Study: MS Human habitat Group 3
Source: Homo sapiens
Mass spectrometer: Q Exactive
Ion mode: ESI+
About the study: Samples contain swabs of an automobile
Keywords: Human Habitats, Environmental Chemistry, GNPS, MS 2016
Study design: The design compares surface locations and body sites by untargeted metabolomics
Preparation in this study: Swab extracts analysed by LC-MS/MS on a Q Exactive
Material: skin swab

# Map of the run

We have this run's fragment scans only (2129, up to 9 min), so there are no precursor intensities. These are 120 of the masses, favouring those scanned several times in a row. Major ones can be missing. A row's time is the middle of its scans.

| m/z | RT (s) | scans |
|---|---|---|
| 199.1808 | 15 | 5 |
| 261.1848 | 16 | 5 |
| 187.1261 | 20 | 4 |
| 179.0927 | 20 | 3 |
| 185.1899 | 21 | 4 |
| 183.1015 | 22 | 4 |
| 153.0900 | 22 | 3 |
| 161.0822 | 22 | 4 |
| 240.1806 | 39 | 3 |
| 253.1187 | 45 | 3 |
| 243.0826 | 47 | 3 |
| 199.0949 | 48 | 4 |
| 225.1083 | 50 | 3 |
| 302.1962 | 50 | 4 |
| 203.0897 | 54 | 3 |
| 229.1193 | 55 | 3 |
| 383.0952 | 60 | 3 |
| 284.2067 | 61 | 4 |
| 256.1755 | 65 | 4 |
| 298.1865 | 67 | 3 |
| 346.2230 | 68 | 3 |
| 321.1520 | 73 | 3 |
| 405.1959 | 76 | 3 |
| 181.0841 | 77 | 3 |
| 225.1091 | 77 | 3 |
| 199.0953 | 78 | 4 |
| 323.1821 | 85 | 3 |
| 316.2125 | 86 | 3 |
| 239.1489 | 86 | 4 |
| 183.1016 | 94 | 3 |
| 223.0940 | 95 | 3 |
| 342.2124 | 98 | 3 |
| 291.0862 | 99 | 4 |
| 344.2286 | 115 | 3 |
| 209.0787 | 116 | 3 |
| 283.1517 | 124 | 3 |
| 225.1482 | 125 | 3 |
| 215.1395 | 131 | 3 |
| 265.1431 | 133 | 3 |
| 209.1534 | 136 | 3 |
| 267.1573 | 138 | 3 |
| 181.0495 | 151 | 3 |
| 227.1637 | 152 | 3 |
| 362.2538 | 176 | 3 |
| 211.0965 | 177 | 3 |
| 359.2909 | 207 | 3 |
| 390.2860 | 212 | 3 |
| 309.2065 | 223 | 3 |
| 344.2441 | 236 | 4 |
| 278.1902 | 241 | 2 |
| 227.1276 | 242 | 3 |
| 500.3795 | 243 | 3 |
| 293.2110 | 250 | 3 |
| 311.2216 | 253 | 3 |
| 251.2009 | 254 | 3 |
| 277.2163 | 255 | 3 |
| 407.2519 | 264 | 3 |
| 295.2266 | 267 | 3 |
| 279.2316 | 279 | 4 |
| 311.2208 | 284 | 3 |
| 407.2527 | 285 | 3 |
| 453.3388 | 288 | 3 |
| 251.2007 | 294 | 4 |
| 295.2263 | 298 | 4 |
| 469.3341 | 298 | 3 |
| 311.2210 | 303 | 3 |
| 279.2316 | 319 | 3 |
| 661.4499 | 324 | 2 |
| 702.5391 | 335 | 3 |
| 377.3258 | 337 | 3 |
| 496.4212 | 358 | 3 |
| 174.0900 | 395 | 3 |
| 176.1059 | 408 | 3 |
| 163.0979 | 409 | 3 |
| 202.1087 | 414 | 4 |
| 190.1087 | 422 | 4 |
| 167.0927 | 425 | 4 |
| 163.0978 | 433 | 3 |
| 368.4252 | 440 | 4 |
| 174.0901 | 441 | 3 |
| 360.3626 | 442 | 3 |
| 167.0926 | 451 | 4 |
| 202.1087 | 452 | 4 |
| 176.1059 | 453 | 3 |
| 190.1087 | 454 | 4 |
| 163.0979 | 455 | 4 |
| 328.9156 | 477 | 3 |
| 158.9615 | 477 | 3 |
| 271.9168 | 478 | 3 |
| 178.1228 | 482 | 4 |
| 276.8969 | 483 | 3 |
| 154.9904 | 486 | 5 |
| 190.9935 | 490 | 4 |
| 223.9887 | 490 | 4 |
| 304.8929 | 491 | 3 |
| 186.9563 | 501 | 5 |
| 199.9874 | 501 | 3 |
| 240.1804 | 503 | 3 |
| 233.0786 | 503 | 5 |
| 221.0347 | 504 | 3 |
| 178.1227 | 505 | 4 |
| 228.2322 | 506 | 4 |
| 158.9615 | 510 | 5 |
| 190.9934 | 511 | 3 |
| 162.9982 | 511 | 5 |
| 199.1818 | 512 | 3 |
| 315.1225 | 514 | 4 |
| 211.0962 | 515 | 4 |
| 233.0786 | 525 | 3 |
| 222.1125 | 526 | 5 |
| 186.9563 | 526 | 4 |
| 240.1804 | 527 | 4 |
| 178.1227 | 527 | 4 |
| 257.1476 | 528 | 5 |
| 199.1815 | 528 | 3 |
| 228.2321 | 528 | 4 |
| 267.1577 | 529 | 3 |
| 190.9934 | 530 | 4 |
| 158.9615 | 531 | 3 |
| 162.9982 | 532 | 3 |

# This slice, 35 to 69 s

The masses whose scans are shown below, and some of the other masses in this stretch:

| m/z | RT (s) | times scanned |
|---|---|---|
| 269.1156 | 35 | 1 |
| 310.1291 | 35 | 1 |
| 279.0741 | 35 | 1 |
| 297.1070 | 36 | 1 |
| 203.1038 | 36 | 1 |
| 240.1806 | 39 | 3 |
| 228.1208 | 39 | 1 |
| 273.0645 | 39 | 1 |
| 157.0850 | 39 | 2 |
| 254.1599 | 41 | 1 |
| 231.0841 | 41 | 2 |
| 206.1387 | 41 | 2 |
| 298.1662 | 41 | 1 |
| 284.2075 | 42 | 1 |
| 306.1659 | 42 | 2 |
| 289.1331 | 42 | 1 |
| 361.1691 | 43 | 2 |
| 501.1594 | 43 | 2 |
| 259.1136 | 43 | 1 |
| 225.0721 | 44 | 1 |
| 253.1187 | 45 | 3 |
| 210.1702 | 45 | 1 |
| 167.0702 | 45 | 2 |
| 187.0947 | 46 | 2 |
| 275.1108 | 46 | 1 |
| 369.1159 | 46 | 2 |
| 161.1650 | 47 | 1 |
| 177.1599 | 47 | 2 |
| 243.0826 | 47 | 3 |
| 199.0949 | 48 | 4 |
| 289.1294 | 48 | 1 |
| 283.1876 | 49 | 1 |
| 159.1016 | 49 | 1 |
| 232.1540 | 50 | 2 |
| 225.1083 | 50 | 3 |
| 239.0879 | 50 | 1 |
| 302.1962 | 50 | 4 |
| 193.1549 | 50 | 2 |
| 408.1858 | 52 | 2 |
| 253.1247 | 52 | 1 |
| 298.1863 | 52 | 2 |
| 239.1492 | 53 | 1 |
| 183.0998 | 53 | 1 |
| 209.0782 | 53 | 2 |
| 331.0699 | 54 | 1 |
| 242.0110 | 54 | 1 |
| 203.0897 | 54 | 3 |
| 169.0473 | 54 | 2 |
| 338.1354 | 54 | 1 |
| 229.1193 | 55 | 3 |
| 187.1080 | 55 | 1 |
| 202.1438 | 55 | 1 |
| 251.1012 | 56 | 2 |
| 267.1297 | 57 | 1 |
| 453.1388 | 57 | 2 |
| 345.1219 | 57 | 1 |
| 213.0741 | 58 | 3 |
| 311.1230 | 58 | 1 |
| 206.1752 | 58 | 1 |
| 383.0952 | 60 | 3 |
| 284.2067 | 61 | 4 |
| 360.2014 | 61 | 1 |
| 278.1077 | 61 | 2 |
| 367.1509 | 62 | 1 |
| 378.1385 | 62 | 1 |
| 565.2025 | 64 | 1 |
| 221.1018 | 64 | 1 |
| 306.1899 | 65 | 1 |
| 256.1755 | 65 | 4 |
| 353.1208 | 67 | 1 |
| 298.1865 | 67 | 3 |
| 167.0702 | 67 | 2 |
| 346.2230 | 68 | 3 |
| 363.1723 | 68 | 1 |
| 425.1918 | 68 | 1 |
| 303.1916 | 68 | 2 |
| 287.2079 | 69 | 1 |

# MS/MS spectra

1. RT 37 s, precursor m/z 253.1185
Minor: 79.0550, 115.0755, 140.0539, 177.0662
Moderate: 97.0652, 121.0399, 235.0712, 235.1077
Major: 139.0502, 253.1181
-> The ion is C12H17N2O4+.
Annotated peaks: 97.0652: C6H9O+ | 121.0399: C6H5N2O+ | 139.0502: C6H7N2O2+ | 177.0662: C9H9N2O2+ loss of C3H8O2 | 235.1077: C12H15N2O3+ loss of H2O | 253.1181: C12H17N2O4+ (precursor)

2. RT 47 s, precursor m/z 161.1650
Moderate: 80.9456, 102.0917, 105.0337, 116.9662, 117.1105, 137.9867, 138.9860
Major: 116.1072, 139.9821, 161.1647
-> C8H21N2O+; most likely C8H17NO as [M+NH4]+. No structure assigned.
Annotated peaks: 102.0917: C5H12NO+ loss of C3H9N | 116.1072: C6H14NO+ loss of C2H7N | 161.1647: C8H21N2O+ (precursor)

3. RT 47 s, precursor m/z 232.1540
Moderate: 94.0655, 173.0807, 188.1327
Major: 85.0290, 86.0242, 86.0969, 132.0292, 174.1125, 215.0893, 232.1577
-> The ion is C11H22NO4+.
Annotated peaks: 85.0290: C4H5O2+ | 86.0242: C3H4NO2+ | 86.0969: C5H12N+ | 94.0655: C6H8N+ | 132.0292: C4H6NO4+ | 173.0807: C8H13O4+ loss of C3H9N | 174.1125: C8H16NO3+ loss of C3H6O

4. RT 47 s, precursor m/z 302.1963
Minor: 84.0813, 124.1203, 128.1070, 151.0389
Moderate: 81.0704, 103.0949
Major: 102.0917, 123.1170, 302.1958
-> Tentatively CC1(C)CC(OC(=O)CCC(=O)O)CC(C)(C)N1CCO (C15H27NO5, [M+H]+).
Annotated peaks: 81.0704: C6H9+ | 102.0917: C5H12NO+ | 123.1170: C9H15+ | 128.1070: C7H14NO+ | 302.1958: C15H28NO5+ (precursor)
Candidates for C15H27NO5 [M+H]+, with the chance of each: CC1(C)CC(OC(=O)CCC(=O)O)CC(C)(C)N1CCO 0.66 | CC1(C)CC(O)CC(C)(C)N1CCOC(=O)CCC(=O)O 0.05 | CCON1C(C)(C)CC(OC(=O)CCC(=O)O)CC1(C)C 0.04 | CC(O)N1C(C)(C)CC(OC(=O)CCC(=O)O)CC1(C)C 0.03 | other 0.22

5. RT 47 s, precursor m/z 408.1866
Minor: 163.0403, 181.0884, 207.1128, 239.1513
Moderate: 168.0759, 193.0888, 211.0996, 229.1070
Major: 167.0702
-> [M+NH4]+ of C17H26O10; a weak lead is COc1cc(CC(O)CO)cc(OC)c1OC1OC(CO)C(O)C(O)C1O or something close to it.
Annotated peaks: 167.0702: C9H11O3+ | 211.0996: C14H13NO+• | 229.1070: C11H17O5+

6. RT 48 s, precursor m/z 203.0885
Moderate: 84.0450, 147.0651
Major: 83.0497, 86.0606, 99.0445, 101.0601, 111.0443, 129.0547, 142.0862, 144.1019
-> Not annotated.

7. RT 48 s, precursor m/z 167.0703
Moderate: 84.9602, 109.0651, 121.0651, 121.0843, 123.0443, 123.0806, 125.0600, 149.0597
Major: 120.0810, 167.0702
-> Mass differences fit H2O to 149.0597, C2H2O to 125.0600, CH2O2 to 121.0651. Low-mass fragments fit 125.0600 C7H9O2+, 123.0443 C7H7O2+, 121.0651 C8H9O+, 109.0651 C7H9O+.

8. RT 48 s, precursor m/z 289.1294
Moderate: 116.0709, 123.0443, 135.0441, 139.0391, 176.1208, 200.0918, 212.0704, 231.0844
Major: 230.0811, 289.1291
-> The ion is C14H17N4O3+.
Annotated peaks: 116.0709: C5H10NO2+ | 123.0443: C7H7O2+ | 135.0441: C8H7O2+ | 139.0391: C7H7O3+ | 176.1208: C12H16O+• | 200.0918: C7H12N4O3+• | 212.0704: C13H10NO2+ loss of CH7N3O | 230.0811: C13H12NO3+ loss of CH5N3 | 289.1291: C14H17N4O3+ (precursor)

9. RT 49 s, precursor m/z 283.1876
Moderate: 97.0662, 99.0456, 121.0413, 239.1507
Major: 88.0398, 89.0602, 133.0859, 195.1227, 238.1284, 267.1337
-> Low-mass fragments fit 89.0602 C4H9O2+.

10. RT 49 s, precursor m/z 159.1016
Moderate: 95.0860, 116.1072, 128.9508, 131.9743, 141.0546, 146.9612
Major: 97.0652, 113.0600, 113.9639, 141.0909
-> C8H15O3+; most likely C8H14O3 as [M+H]+. No structure assigned.
Annotated peaks: 95.0860: C7H11+ loss of CH2O2 + H2O | 97.0652: C6H9O+ loss of C2H6O2 | 113.0600: C6H9O2+ loss of C2H6O | 141.0909: C8H13O2+ loss of H2O

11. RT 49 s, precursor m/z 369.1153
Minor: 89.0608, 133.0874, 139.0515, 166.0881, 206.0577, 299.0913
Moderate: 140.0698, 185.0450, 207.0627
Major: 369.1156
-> C15H22NaO9+; most likely C15H22O9 as [M+Na]+. No structure assigned.
Annotated peaks: 89.0608: C4H9O2+ | 185.0450: C8H9O5+ | 207.0627: C9H12NaO4+ | 369.1156: C15H22NaO9+ (precursor)

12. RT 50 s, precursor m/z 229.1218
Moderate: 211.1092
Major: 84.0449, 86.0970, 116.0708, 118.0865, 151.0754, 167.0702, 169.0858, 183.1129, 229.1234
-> Mass differences fit C6H6 to 151.0754. Low-mass fragments fit 86.0970 C5H12N+.

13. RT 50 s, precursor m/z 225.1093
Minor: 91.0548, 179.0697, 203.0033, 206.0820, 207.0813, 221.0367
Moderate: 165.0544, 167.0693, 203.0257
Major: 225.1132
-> Unknown.

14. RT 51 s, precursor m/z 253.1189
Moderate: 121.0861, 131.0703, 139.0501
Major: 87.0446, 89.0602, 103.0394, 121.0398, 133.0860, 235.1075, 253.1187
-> Tentative composition C12H17N2O4+.
Annotated peaks: 87.0446: C4H7O2+ | 89.0602: C4H9O2+ | 103.0394: C4H7O3+ | 121.0398: C6H5N2O+ | 121.0861: C5H13O3+ | 131.0703: C6H11O3+ | 139.0501: C6H7N2O2+ | 235.1075: C12H15N2O3+ loss of H2O | 253.1187: C12H17N2O4+ (precursor)

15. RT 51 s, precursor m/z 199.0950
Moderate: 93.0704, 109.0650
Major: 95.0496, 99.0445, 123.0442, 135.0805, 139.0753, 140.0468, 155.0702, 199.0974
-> Mass differences fit C2H4O2 to 139.0753, CH2O2 + H2O to 135.0805. Low-mass fragments fit 109.0650 C7H9O+, 99.0445 C5H7O2+, 95.0496 C6H7O+, 93.0704 C7H9+.

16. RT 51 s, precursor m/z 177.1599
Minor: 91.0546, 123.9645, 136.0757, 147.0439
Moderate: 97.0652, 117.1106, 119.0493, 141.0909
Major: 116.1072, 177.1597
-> C8H21N2O2+; most likely C8H20N2O2 as [M+H]+. No structure assigned.
Annotated peaks: 97.0652: C6H9O+ | 116.1072: C6H14NO+ loss of C2H7NO | 177.1597: C8H21N2O2+ (precursor)

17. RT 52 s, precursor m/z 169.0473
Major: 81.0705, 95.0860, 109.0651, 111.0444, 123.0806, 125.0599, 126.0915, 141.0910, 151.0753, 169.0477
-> Tentative composition C6H10NaO4+. This spectrum alone may not be enough to confirm it. Some main peaks are unassigned, so the spectrum may be mixed.

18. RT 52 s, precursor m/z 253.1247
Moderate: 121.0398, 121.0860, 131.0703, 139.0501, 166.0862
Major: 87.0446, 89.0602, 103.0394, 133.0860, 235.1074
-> Low-mass fragments fit 89.0602 C4H9O2+, 87.0446 C4H7O2+.

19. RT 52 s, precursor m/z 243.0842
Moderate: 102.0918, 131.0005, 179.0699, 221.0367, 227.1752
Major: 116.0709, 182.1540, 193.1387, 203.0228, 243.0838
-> The ion is C9H16NaO6+. This ion alone may not settle the call. Some main peaks are unassigned, so the spectrum may be mixed.

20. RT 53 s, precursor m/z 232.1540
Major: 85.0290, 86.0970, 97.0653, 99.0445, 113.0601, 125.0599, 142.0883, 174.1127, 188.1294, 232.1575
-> Mass differences fit C6H10O4 to 86.0970. Tentative formulas, best first: C11H22NO4+, score 0.91. Top candidate: [M+H]+ of C11H21NO4. If C11H22NO4+: assigned ions: 188.1294 C9H18NO3+, 174.1127 C8H16NO3+, 125.0599 C7H9O2+, 113.0601 C6H9O2+, 99.0445 C5H7O2+, 97.0653 C6H9O+, 86.0970 C5H12N+, 85.0290 C4H5O2+.

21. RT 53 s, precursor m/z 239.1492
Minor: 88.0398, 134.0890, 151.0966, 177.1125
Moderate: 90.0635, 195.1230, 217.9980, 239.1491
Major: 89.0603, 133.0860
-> The ion is C10H23O6+. Class: Organooxygen compounds. Possibly formed in the source.
Annotated peaks: 89.0603: C4H9O2+ | 177.1125: C8H17O4+ loss of C2H6O2 | 195.1230: C8H19O5+ loss of C2H4O | 239.1491: C10H23O6+ (precursor)

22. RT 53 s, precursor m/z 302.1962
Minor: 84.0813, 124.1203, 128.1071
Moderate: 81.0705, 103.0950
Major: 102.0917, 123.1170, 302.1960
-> Tentatively CC1(C)CC(OC(=O)CCC(=O)O)CC(C)(C)N1CCO (C15H27NO5, [M+H]+).
Annotated peaks: 81.0705: C6H9+ | 102.0917: C5H12NO+ | 123.1170: C9H15+ | 302.1960: C15H28NO5+ (precursor)
Candidates for C15H27NO5 [M+H]+, with the chance of each: CC1(C)CC(OC(=O)CCC(=O)O)CC(C)(C)N1CCO 0.66 | CC1(C)CC(O)CC(C)(C)N1CCOC(=O)CCC(=O)O 0.05 | CCON1C(C)(C)CC(OC(=O)CCC(=O)O)CC1(C)C 0.04 | CC(O)N1C(C)(C)CC(OC(=O)CCC(=O)O)CC1(C)C 0.03 | other 0.22

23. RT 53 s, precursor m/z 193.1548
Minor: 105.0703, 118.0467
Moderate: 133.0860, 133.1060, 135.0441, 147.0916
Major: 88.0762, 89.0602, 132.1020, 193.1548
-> C8H21N2O3+; most likely C8H20N2O3 as [M+H]+. No structure assigned.
Annotated peaks: 88.0762: C4H10NO+ | 89.0602: C4H9O2+ | 105.0703: C8H9+ | 132.1020: C6H14NO2+ loss of C2H7NO | 193.1548: C8H21N2O3+ (precursor)

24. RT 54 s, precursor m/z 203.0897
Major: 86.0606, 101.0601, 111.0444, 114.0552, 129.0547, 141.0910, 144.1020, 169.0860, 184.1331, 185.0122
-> Low-mass fragments fit 86.0606 C4H8NO+.

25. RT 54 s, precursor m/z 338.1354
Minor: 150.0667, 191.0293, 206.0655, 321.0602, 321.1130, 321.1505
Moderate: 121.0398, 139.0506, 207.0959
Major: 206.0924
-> Mass differences fit C5H8O4 to 206.0924. Low-mass fragments fit 139.0506 C6H7N2O2+.

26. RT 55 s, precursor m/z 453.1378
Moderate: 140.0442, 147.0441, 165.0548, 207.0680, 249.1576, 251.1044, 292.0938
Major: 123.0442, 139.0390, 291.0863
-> [M+H]+ of C21H24O11; a weak lead is Catechin 7-O-glucopyranoside, OCC1OC(Oc2cc(O)c3c(c2)OC(c2ccc(O)c(O)c2)C(O)C3)C(O)C(O)C1O or something close to it. Class: Flavonoids.
Annotated peaks: 123.0442: C7H7O2+ | 139.0390: C7H7O3+ | 147.0441: C9H7O2+ | 165.0548: C9H9O3+ | 291.0863: C15H15O6+

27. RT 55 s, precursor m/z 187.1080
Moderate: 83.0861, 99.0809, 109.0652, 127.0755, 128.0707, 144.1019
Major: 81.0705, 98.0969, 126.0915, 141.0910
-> C8H15N2O3+; most likely C8H14N2O3 as [M+H]+. No structure assigned.
Annotated peaks: 81.0705: C6H9+ | 83.0861: C6H11+ | 98.0969: C6H12N+ loss of C2H3NO3 | 99.0809: C6H11O+ loss of C2H4N2O2 | 109.0652: C7H9O+ loss of CH6N2O2 | 126.0915: C7H12NO+ loss of CH3NO2 | 127.0755: C7H11O2+ loss of CH4N2O | 128.0707: C6H10NO2+ loss of C2H5NO | 144.1019: C7H14NO2+ loss of HNCO

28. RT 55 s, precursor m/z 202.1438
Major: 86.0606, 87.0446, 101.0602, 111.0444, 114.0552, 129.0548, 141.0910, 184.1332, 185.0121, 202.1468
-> C10H20NO3+; most likely C10H19NO3 as [M+H]+. No structure assigned.
Annotated peaks: 86.0606: C4H8NO+ | 87.0446: C4H7O2+ | 101.0602: C5H9O2+ | 111.0444: C6H7O2+ | 114.0552: C5H8NO2+ loss of C5H12O | 129.0548: C6H9O3+ loss of C4H11N | 141.0910: C8H13O2+ loss of C2H7NO | 184.1332: C10H18NO2+ loss of H2O

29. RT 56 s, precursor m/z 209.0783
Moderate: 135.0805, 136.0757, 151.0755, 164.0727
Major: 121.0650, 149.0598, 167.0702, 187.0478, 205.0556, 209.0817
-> Unassigned.

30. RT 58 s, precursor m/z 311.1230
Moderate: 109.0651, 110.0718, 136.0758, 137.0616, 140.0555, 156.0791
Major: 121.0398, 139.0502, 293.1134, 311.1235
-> Tentative composition C12H20N2NaO6+. This spectrum alone may not be enough to confirm it.
Annotated peaks: 109.0651: C7H9O+ | 121.0398: C6H5N2O+ | 136.0758: C8H10NO+ | 139.0502: C6H7N2O2+ | 156.0791: C9H11NNa+ | 311.1235: C12H20N2NaO6+ (precursor)
Candidates for C12H20N2O6 [M+Na]+, with the chance of each: CC(=O)NC(CCC(=O)NC(C(=O)O)C(C)C)C(=O)O (in silico) 0.12 | CCCC(NC(=O)CCC(NC(C)=O)C(=O)O)C(=O)O 0.05 | other 0.83

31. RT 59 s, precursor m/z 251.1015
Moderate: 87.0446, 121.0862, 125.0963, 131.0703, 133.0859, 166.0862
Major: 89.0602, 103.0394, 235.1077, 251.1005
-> C10H16N2NaO4+; most likely C10H16N2O4 as [M+Na]+. No structure assigned.
Annotated peaks: 87.0446: C4H7O2+ | 89.0602: C4H9O2+ | 103.0394: C4H7O3+ | 121.0862: C5H13O3+ | 125.0963: C8H13O+ | 131.0703: C6H11O3+ | 166.0862: C9H12NO2+ loss of CH4NNaO2 | 251.1005: C10H16N2NaO4+ (precursor)
Candidates for C10H16N2O4 [M+Na]+, with the chance of each: 3-(3,6-dioxo-5-propan-2-ylpiperazin-2-yl)propanoic acid, CC(C)C1NC(=O)C(CCC(=O)O)NC1=O 0.37 | other 0.63

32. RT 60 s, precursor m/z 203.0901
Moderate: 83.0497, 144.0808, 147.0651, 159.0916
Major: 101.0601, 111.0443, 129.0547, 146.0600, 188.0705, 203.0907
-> Tentative composition C9H15O5+.
Annotated peaks: 83.0497: C5H7O+ | 101.0601: C5H9O2+ | 111.0443: C6H7O2+ loss of C3H8O3 | 129.0547: C6H9O3+ loss of C3H6O2 | 203.0907: C9H15O5+ (precursor)

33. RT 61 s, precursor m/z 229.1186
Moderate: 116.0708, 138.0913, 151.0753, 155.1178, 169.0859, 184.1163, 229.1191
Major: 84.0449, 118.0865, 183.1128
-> Comes out with scan 31, and the two masses fit one molecule, C10H16N2O4, as [M+Na]+ there and [M+H]+ here. C10H16N2O4, [M+H]+: Pyroglutamylvaline or an isomer (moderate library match). CC(C)C(NC(=O)C1CCC(=O)N1)C(=O)O. Compound class: Carboxylic acids and derivatives.
Annotated peaks: 84.0449: C4H6NO+ | 116.0708: C5H10NO2+ | 118.0865: C5H12NO2+ | 138.0913: C8H12NO+ loss of C2H5NO3 | 155.1178: C8H15N2O+ loss of C2H2O3 | 183.1128: C9H15N2O2+ loss of CH2O2 | 229.1191: C10H17N2O4+ (precursor)

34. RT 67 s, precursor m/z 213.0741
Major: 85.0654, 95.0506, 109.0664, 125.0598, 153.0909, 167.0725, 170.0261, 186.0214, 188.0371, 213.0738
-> Tentative composition C8H14NaO5+. This spectrum alone may not be enough to confirm it.

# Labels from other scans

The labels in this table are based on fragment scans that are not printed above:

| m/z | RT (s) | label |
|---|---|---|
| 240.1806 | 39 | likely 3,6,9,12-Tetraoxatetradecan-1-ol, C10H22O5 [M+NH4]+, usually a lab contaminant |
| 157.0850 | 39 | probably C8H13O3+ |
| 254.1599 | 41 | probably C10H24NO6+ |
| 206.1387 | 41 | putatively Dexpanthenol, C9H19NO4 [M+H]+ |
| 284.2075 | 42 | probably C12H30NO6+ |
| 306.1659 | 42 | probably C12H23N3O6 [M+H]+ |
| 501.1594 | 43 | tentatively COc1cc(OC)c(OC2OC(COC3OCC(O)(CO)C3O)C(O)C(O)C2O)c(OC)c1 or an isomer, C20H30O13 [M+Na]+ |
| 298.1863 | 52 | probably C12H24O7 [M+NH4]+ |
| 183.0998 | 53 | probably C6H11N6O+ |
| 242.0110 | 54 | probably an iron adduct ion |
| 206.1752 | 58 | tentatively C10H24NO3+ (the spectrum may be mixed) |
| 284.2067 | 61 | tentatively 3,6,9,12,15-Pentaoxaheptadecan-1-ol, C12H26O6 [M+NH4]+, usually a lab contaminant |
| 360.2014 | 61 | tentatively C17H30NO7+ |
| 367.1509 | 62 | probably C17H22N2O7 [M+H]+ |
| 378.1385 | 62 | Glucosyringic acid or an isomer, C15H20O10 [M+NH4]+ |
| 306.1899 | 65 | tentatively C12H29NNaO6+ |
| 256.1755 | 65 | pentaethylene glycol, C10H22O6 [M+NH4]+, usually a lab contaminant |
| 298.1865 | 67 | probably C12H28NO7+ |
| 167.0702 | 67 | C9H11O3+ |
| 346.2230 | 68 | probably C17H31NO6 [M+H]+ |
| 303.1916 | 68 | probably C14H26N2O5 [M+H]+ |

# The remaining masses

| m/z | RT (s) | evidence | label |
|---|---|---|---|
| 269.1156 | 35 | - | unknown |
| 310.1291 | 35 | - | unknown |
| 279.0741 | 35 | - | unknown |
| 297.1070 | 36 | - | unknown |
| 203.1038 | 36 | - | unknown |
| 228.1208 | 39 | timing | probably [M+Na]+ of the molecule that gives 206.1387 (putatively Dexpanthenol) |
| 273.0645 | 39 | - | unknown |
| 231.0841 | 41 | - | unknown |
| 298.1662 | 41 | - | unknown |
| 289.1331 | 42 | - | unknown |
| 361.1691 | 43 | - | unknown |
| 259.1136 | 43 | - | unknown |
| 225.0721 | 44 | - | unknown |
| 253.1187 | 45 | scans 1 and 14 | C12H17N2O4+ |
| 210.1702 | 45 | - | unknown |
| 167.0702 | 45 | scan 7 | unknown |
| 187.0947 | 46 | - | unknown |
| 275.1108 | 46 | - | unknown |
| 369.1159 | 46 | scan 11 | probably C15H22O9 [M+Na]+ |
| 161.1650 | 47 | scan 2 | probably C8H17NO [M+NH4]+ |
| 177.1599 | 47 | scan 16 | probably C8H20N2O2 [M+H]+ |
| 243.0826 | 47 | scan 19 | probably C9H16NaO6+ (the spectrum may be mixed) |
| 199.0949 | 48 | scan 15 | unknown |
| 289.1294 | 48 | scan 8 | C14H17N4O3+ |
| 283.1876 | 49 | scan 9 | unknown |
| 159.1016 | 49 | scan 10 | probably C8H14O3 [M+H]+ |
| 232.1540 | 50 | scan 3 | C11H22NO4+ |
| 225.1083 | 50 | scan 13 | unknown |
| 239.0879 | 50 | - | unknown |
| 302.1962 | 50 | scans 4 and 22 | tentatively CC1(C)CC(OC(=O)CCC(=O)O)CC(C)(C)N1CCO, C15H27NO5 [M+H]+, usually a lab contaminant |
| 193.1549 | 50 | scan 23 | probably C8H20N2O3 [M+H]+ |
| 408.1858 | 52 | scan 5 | tentatively COc1cc(CC(O)CO)cc(OC)c1OC1OC(CO)C(O)C(O)C1O or an isomer, C17H26O10 [M+NH4]+ |
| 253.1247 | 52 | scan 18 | unknown |
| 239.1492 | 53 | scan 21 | C10H23O6+ |
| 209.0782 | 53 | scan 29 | unknown |
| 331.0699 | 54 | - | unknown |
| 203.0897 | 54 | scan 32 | tentatively C9H15O5+ |
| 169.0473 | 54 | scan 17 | tentatively C6H10NaO4+ (the spectrum may be mixed) |
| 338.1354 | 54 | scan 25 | unknown |
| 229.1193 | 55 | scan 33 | tentatively Pyroglutamylvaline or an isomer, C10H16N2O4 [M+H]+ |
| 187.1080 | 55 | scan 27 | probably C8H14N2O3 [M+H]+ |
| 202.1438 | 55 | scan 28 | probably C10H19NO3 [M+H]+ |
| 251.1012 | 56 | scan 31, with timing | probably [M+Na]+ of the molecule that gives 229.1193 (tentatively Pyroglutamylvaline or an isomer) |
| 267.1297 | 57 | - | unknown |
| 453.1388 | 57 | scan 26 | tentatively Catechin 7-O-glucopyranoside or an isomer, C21H24O11 [M+H]+ |
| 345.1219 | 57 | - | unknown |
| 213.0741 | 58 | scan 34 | tentatively C8H14NaO5+ |
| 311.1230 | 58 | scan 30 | tentatively C12H20N2NaO6+ |
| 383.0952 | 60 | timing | probably [M+Na]+ of the molecule that gives 378.1385 (Glucosyringic acid or an isomer) |
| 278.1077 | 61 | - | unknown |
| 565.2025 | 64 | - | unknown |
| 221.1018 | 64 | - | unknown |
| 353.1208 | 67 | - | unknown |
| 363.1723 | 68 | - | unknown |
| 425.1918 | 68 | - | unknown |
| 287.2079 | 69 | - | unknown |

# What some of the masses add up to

- At 41 s, 2 masses probably come from one molecule, putatively Dexpanthenol (C9H19NO4): 206.1387 [M+H]+ and 228.1208 [M+Na]+.
- At 55 s, 2 masses probably come from one molecule, tentatively Pyroglutamylvaline or an isomer (C10H16N2O4): 229.1193 [M+H]+ and 251.1012 [M+Na]+.
- At 62 s, 2 masses probably come from one molecule, Glucosyringic acid or an isomer (C15H20O10): 378.1385 [M+NH4]+ and 383.0952 [M+Na]+.